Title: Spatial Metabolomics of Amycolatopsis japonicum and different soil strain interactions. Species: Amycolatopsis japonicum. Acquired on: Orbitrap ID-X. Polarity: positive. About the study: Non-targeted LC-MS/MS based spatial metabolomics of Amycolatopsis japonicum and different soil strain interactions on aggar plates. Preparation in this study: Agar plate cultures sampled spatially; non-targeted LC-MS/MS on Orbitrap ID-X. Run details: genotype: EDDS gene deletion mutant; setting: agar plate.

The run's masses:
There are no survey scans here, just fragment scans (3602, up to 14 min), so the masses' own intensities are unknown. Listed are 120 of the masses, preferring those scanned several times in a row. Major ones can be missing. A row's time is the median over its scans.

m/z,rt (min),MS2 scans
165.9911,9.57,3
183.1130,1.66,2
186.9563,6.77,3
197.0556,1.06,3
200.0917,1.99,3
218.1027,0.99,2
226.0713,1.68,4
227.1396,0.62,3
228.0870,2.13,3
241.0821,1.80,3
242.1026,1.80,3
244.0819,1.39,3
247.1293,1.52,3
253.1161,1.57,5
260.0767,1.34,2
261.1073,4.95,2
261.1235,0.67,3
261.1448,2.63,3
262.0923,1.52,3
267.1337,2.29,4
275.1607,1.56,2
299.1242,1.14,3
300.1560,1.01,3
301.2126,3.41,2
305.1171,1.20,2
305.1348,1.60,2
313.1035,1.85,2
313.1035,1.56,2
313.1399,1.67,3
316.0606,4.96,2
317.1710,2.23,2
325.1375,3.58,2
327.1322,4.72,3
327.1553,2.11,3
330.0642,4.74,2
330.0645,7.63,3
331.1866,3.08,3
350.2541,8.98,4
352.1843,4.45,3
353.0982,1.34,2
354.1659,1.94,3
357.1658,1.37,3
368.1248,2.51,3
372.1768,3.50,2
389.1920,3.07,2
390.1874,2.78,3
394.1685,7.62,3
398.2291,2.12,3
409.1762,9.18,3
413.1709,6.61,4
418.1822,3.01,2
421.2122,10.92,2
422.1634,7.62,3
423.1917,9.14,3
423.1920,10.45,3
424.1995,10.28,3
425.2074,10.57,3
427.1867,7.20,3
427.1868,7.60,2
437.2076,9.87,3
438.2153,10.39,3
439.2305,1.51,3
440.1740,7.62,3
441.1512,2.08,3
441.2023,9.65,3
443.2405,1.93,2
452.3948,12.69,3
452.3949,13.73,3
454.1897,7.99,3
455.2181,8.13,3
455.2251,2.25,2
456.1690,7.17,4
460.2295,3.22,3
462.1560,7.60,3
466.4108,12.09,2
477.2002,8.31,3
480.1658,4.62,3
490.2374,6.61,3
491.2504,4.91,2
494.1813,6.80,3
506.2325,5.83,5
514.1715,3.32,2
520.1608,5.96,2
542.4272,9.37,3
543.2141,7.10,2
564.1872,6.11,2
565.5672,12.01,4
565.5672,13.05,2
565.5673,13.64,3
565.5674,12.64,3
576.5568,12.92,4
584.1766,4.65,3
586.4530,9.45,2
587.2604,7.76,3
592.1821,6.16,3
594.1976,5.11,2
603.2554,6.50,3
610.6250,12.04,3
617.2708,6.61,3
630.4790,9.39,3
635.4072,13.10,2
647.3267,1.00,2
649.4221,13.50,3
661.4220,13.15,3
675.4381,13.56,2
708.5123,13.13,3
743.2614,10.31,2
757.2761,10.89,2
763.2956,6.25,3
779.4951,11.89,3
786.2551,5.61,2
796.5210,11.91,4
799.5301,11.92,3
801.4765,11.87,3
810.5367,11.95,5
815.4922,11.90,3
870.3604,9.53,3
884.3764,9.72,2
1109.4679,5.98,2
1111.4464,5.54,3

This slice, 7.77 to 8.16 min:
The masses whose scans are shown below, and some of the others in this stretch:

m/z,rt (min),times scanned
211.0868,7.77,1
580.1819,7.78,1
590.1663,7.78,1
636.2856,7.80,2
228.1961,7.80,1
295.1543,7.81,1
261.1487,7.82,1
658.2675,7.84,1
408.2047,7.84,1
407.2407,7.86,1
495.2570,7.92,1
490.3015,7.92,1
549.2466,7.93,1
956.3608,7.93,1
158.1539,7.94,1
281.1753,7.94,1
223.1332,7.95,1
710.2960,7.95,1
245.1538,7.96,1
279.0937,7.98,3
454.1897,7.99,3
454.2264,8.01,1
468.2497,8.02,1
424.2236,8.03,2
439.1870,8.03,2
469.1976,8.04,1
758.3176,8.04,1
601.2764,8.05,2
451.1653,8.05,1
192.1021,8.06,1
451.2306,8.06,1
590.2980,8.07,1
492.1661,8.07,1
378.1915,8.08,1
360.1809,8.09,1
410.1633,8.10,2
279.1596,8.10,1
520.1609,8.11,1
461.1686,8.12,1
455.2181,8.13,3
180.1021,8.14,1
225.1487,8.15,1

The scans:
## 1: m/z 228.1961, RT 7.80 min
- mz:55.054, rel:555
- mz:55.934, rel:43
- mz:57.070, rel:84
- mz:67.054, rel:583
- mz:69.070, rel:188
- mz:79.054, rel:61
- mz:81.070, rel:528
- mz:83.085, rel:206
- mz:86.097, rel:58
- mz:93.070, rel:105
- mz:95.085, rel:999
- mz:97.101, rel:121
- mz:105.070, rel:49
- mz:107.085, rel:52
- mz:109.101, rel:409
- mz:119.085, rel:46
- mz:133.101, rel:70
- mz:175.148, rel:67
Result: Composition C13H26NO2+; not identified further. (p = 1.00).
Fragment ions:
175.148 C13H19+ loss of 2 H2O + NH3
133.101 C10H13+
119.085 C9H11+
109.101 C8H13+
107.085 C8H11+
105.070 C8H9+
97.101 C7H13+
95.085 C7H11+
93.070 C7H9+
86.097 C5H12N+
83.085 C6H11+
81.070 C6H9+
79.054 C6H7+
69.070 C5H9+
67.054 C5H7+
57.070 C4H9+
55.054 C4H7+

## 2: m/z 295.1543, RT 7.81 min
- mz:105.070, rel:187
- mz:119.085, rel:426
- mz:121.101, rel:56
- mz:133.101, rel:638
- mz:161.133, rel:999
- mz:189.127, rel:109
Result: Likely formula C16H22O5 ([M+H]+, ion C16H23O5+). (p = 0.79). Class: Prenol lipids.
Ranked candidates for C16H22O5 [M+H]+:
CC(=O)OC1CCC2C(=O)CCC3C(C)C(=O)OC3C12C (31%)
CC(=O)OC1(C)CCC2C(C)C(=O)OC2C2=C(C)OCC21 (9%)
COC(=O)C(C)=C1C2OC(=O)C(C)C2CCC1(C)C(C)=O (4%)
CC1CCC2C(C)C(=O)OC3OC4(C)CCC1C32C(=O)O4 (4%)
other (52%)
Fragment ions:
189.127 C13H17O+
161.133 C12H17+
133.101 C10H13+
121.101 C9H13+
119.085 C9H11+
105.070 C8H9+

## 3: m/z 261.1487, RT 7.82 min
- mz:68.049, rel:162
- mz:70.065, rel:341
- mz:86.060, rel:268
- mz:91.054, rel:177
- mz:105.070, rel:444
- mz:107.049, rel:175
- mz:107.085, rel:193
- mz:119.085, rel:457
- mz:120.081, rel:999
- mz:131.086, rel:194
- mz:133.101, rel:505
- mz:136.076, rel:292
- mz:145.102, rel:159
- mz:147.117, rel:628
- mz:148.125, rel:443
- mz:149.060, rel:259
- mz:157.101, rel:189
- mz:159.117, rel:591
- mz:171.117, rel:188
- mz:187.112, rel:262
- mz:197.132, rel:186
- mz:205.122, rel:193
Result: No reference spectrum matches. No confident formula. Precursor loses CH2O2 + H2O to 197.132. By mass alone: 171.117 C13H15+, 159.117 C12H15+, 157.101 C12H13+, 147.117 C11H15+, 133.101 C10H13+, 131.086 C10H11+, 119.085 C9H11+, 107.085 C8H11+, 107.049 C7H7O+, 105.070 C8H9+, 91.054 C7H7+, 86.060 C4H8NO+, 70.065 C4H8N+, 68.049 C4H6N+. Possible markers: 91.054 (benzyl or tropylium), 70.065 (proline immonium).

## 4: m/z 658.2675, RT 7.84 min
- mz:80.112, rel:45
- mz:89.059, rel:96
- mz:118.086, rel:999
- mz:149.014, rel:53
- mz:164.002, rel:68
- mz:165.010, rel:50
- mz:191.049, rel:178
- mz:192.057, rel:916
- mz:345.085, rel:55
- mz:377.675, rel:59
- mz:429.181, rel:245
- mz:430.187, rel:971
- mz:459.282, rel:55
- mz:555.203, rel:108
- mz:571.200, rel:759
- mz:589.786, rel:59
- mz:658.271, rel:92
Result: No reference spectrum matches. No confident formula. By mass alone: 118.086 C5H12NO2+, 89.059 C4H9O2+.

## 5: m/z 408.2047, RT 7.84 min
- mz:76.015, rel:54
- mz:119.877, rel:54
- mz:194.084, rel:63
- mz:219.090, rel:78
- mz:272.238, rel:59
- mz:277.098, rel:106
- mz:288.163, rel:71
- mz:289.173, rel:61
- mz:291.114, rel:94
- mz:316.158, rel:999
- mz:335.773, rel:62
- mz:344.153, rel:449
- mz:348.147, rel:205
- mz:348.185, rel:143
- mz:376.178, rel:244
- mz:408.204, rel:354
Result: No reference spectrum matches. Formula candidates: C20H31N3O4P+, score 0.17. Precursor loses CH4O to 376.178.

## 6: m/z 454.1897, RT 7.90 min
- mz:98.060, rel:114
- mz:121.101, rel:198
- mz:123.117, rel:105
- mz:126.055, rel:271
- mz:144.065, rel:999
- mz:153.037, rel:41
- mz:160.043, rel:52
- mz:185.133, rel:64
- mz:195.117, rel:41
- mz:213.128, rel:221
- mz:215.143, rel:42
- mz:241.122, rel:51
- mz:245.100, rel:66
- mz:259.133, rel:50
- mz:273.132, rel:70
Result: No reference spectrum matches. Formula candidates: C22H32NO7S+, score 0.82. If C22H32NO7S+: peaks explained: 273.132 C17H21OS+, 259.133 C16H19O3+, 245.100 C15H17OS+, 241.122 C16H17O2+, 215.143 C15H19O+, 213.128 C15H17O+, 195.117 C15H15+, 185.133 C14H17+, 160.043 C6H10NO2S+, 153.037 C8H9OS+, 144.065 C6H10NO3+, 126.055 C6H8NO2+, 123.117 C9H15+, 121.101 C9H13+, 98.060 C5H8NO+.

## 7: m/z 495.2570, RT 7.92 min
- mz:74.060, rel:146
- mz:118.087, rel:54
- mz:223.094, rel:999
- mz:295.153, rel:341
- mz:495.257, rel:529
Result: Composition C24H40NaO9+; not identified further. This ion alone may not settle the call. (p = 0.93).
Fragment ions:
495.257 C24H40NaO9+ precursor
295.153 C14H24NaO5+
223.094 C10H16NaO4+

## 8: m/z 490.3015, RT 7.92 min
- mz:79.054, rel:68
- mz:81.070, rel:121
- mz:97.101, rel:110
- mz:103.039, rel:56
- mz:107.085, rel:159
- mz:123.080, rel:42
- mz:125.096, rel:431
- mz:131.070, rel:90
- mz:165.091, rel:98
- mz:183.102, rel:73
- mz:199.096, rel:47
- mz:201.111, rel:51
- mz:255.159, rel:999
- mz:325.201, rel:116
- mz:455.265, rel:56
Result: Likely formula C24H40O9 ([M+NH4]+, ion C24H44NO9+). (p = 0.71).
Fragment ions:
455.265 C24H39O8+ loss of H2O + NH3
325.201 C18H29O5+
255.159 C14H23O4+
201.111 C10H17O4+
199.096 C10H15O4+
183.102 C10H15O3+
165.091 C10H13O2+
131.070 C6H11O3+
125.096 C8H13O+
123.080 C8H11O+
107.085 C8H11+
103.039 C4H7O3+
97.101 C7H13+
81.070 C6H9+
79.054 C6H7+

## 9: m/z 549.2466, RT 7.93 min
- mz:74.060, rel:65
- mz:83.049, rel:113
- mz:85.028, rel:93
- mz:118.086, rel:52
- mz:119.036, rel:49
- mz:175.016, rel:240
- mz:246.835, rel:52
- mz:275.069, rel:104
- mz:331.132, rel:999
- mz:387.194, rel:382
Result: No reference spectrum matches. No confident formula. Precursor loses C6H10O5 to 387.194. By mass alone: 85.028 C4H5O2+, 83.049 C5H7O+, 74.060 C3H8NO+.

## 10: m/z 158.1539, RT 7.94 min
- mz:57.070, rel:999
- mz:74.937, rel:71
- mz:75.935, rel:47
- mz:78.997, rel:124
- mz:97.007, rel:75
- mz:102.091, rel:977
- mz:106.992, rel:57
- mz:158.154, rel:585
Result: Likely formula C9H19NO ([M+H]+, ion C9H20NO+). (p = 0.94).
Fragment ions:
158.154 C9H20NO+ precursor
102.091 C5H12NO+ loss of C4H8
57.070 C4H9+

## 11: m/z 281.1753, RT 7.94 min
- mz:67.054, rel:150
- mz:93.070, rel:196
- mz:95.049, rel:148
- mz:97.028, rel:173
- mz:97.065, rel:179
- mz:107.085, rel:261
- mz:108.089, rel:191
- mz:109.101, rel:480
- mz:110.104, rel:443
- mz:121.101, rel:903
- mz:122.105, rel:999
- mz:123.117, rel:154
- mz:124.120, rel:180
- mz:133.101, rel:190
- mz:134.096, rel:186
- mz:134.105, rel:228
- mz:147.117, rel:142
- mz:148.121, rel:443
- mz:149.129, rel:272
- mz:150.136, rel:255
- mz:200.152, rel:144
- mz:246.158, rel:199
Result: Ion formula probably C16H25O4+. Much of the strong signal is not assigned to this ion.

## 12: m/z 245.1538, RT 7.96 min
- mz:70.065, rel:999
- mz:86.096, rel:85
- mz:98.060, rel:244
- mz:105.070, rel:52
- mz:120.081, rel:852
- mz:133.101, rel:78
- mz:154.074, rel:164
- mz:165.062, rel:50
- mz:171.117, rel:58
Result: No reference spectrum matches. No confident formula. By mass alone: 171.117 C13H15+, 133.101 C10H13+, 105.070 C8H9+, 86.096 C5H12N+, 70.065 C4H8N+. Possible markers: 70.065 (proline immonium).

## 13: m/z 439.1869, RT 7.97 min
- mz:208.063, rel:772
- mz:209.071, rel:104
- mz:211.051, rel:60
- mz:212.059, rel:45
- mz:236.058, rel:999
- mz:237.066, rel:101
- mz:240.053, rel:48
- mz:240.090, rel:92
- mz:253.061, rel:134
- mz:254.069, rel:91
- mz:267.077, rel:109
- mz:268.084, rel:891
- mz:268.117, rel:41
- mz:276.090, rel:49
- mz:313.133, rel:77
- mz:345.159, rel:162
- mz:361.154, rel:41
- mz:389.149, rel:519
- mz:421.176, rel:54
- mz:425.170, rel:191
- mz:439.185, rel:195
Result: Likely formula C24H26N2O6 ([M+H]+, ion C24H27N2O6+). (p = 0.97).
Fragment ions:
439.185 C24H27N2O6+ precursor
425.170 C23H25N2O6+ loss of CH2
421.176 C24H25N2O5+ loss of H2O
389.149 C23H21N2O4+
361.154 C22H21N2O3+ loss of C2H6O3
345.159 C22H21N2O2+ loss of C2H6O4
313.133 C21H17N2O+
268.117 C13H18NO5+
268.084 C15H12N2O3+•
267.077 C15H11N2O3+
253.061 C14H9N2O3+
237.066 C14H9N2O2+
236.058 C14H8N2O2+•
211.051 C12H7N2O2+
209.071 C13H9N2O+
208.063 C13H8N2O+•

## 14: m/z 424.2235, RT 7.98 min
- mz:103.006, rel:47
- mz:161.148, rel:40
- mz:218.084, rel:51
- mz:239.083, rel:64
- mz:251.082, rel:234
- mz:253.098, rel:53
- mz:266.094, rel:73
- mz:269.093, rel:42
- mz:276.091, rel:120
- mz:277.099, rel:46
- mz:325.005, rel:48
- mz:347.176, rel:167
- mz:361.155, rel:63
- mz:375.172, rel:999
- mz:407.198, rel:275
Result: Composition C24H30N3O4+; not identified further.

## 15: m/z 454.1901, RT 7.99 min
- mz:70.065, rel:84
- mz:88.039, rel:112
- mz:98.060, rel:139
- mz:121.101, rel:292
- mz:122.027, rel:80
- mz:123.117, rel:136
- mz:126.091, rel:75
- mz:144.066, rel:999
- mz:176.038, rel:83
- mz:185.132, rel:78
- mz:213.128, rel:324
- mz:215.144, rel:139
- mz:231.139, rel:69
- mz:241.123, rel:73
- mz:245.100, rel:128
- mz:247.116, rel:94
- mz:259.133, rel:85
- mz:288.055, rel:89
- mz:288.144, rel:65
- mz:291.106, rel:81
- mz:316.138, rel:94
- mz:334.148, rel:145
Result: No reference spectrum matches. No confident formula. By mass alone: 144.066 C6H10NO3+, 126.091 C7H12NO+, 123.117 C9H15+, 121.101 C9H13+, 98.060 C5H8NO+, 88.039 C3H6NO2+, 70.065 C4H8N+.

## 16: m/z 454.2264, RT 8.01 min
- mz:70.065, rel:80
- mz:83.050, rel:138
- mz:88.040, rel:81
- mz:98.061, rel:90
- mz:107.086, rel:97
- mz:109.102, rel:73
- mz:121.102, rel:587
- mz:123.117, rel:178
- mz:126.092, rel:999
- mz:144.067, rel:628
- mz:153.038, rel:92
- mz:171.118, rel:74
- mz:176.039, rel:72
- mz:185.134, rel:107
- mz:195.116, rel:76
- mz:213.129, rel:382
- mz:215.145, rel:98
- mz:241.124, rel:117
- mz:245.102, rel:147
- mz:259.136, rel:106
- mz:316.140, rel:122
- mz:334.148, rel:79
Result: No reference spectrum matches. No confident formula. By mass alone: 109.102 C8H13+, 88.040 C3H6NO2+, 83.050 C5H7O+, 70.065 C4H8N+.

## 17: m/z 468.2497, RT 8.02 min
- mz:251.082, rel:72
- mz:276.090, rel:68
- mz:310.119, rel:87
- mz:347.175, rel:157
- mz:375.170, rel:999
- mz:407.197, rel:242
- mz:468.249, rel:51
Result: Likely formula C26H33N3O5 ([M+H]+, ion C26H34N3O5+). (p = 0.72).
Fragment ions:
468.249 C26H34N3O5+ precursor
407.197 C24H27N2O4+ loss of C2H7NO
375.170 C23H23N2O3+
347.175 C22H23N2O2+
310.119 C17H16N3O3+
251.082 C15H11N2O2+

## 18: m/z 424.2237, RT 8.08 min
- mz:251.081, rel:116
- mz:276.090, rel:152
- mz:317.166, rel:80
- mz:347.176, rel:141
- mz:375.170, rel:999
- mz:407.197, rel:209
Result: Composition C24H30N3O4+; not identified further. (p = 0.99).
Fragment ions:
407.197 C24H27N2O4+ loss of NH3
375.170 C23H23N2O3+
347.176 C22H23N2O2+ loss of C2H7NO2
317.166 C21H21N2O+
276.090 C17H12N2O2+•
251.081 C15H11N2O2+

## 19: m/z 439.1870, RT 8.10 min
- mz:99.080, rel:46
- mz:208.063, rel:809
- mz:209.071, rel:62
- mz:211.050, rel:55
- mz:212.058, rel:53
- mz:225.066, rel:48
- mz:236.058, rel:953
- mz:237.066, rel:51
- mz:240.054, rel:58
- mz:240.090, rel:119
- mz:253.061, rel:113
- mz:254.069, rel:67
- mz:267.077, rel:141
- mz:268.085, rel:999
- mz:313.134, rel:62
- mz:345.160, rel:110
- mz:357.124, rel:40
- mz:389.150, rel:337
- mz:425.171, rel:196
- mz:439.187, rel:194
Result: Likely formula C24H26N2O6 ([M+H]+, ion C24H27N2O6+). (p = 0.97).
Fragment ions:
439.187 C24H27N2O6+ precursor
425.171 C23H25N2O6+ loss of CH2
389.150 C23H21N2O4+
357.124 C22H17N2O3+
345.160 C22H21N2O2+ loss of C2H6O4
313.134 C21H17N2O+
268.085 C15H12N2O3+•
267.077 C15H11N2O3+
253.061 C14H9N2O3+
240.090 C14H12N2O2+•
237.066 C14H9N2O2+
236.058 C14H8N2O2+•
225.066 C13H9N2O2+
211.050 C12H7N2O2+
209.071 C13H9N2O+
208.063 C13H8N2O+•
99.080 C6H11O+

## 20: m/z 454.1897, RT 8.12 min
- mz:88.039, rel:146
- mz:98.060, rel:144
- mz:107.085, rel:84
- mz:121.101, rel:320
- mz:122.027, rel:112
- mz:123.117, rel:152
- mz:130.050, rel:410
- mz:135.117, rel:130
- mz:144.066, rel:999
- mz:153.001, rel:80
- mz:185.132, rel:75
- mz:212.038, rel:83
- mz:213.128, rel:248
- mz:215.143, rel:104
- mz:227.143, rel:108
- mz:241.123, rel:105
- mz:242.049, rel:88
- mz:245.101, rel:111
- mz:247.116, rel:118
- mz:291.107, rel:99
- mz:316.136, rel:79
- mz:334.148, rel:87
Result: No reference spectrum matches. No confident formula. By mass alone: 144.066 C6H10NO3+, 135.117 C10H15+, 130.050 C5H8NO3+, 123.117 C9H15+, 121.101 C9H13+, 107.085 C8H11+, 98.060 C5H8NO+, 88.039 C3H6NO2+.

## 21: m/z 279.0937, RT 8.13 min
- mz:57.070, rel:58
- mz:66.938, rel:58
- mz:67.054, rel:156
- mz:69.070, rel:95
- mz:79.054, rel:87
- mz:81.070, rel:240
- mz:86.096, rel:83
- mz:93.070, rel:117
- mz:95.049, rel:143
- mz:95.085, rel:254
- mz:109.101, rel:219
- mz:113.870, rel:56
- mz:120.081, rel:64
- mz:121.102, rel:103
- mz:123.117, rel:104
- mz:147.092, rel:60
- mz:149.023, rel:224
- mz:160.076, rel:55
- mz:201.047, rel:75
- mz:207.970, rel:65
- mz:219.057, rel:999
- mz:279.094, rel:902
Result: Composition C18H16OP+; not identified further.

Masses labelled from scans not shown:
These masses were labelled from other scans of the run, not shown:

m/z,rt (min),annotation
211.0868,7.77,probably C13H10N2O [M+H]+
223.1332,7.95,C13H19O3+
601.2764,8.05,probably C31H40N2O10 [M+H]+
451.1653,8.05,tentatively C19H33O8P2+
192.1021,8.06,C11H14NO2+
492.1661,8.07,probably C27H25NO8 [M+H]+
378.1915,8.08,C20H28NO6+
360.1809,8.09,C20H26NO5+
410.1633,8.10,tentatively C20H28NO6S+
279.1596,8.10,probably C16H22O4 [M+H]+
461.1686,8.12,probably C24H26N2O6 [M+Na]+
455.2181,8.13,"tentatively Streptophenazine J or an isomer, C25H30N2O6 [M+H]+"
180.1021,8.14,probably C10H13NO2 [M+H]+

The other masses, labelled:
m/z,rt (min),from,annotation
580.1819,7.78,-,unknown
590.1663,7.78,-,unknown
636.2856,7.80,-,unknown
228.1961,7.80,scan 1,C13H26NO2+
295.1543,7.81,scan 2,probably C16H22O5 [M+H]+
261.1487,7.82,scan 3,unknown
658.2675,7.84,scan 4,unknown
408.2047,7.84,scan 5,unknown
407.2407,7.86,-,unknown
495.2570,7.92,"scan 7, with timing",probably [M+Na]+ of the molecule that gives 490.3015 (C24H40O9)
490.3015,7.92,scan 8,probably C24H40O9 [M+NH4]+
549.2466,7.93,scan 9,unknown
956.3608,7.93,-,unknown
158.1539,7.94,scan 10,probably C9H19NO [M+H]+
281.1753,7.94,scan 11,tentatively C16H25O4+ (the spectrum may be mixed)
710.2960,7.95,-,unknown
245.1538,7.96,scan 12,unknown
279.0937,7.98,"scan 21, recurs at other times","probably C18H16OP+ (perhaps background, or a peak's tail)"
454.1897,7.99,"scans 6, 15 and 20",unknown
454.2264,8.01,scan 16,unknown
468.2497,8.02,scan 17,probably C26H33N3O5 [M+H]+
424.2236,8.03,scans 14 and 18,probably C24H30N3O4+
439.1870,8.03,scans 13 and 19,probably C24H26N2O6 [M+H]+
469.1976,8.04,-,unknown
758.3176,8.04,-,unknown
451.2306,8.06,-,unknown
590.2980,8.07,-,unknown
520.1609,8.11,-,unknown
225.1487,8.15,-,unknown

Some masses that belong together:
- At 7.92 min, 2 masses probably come from one molecule, C24H40O9: 490.3015 [M+NH4]+ and 495.2570 [M+Na]+.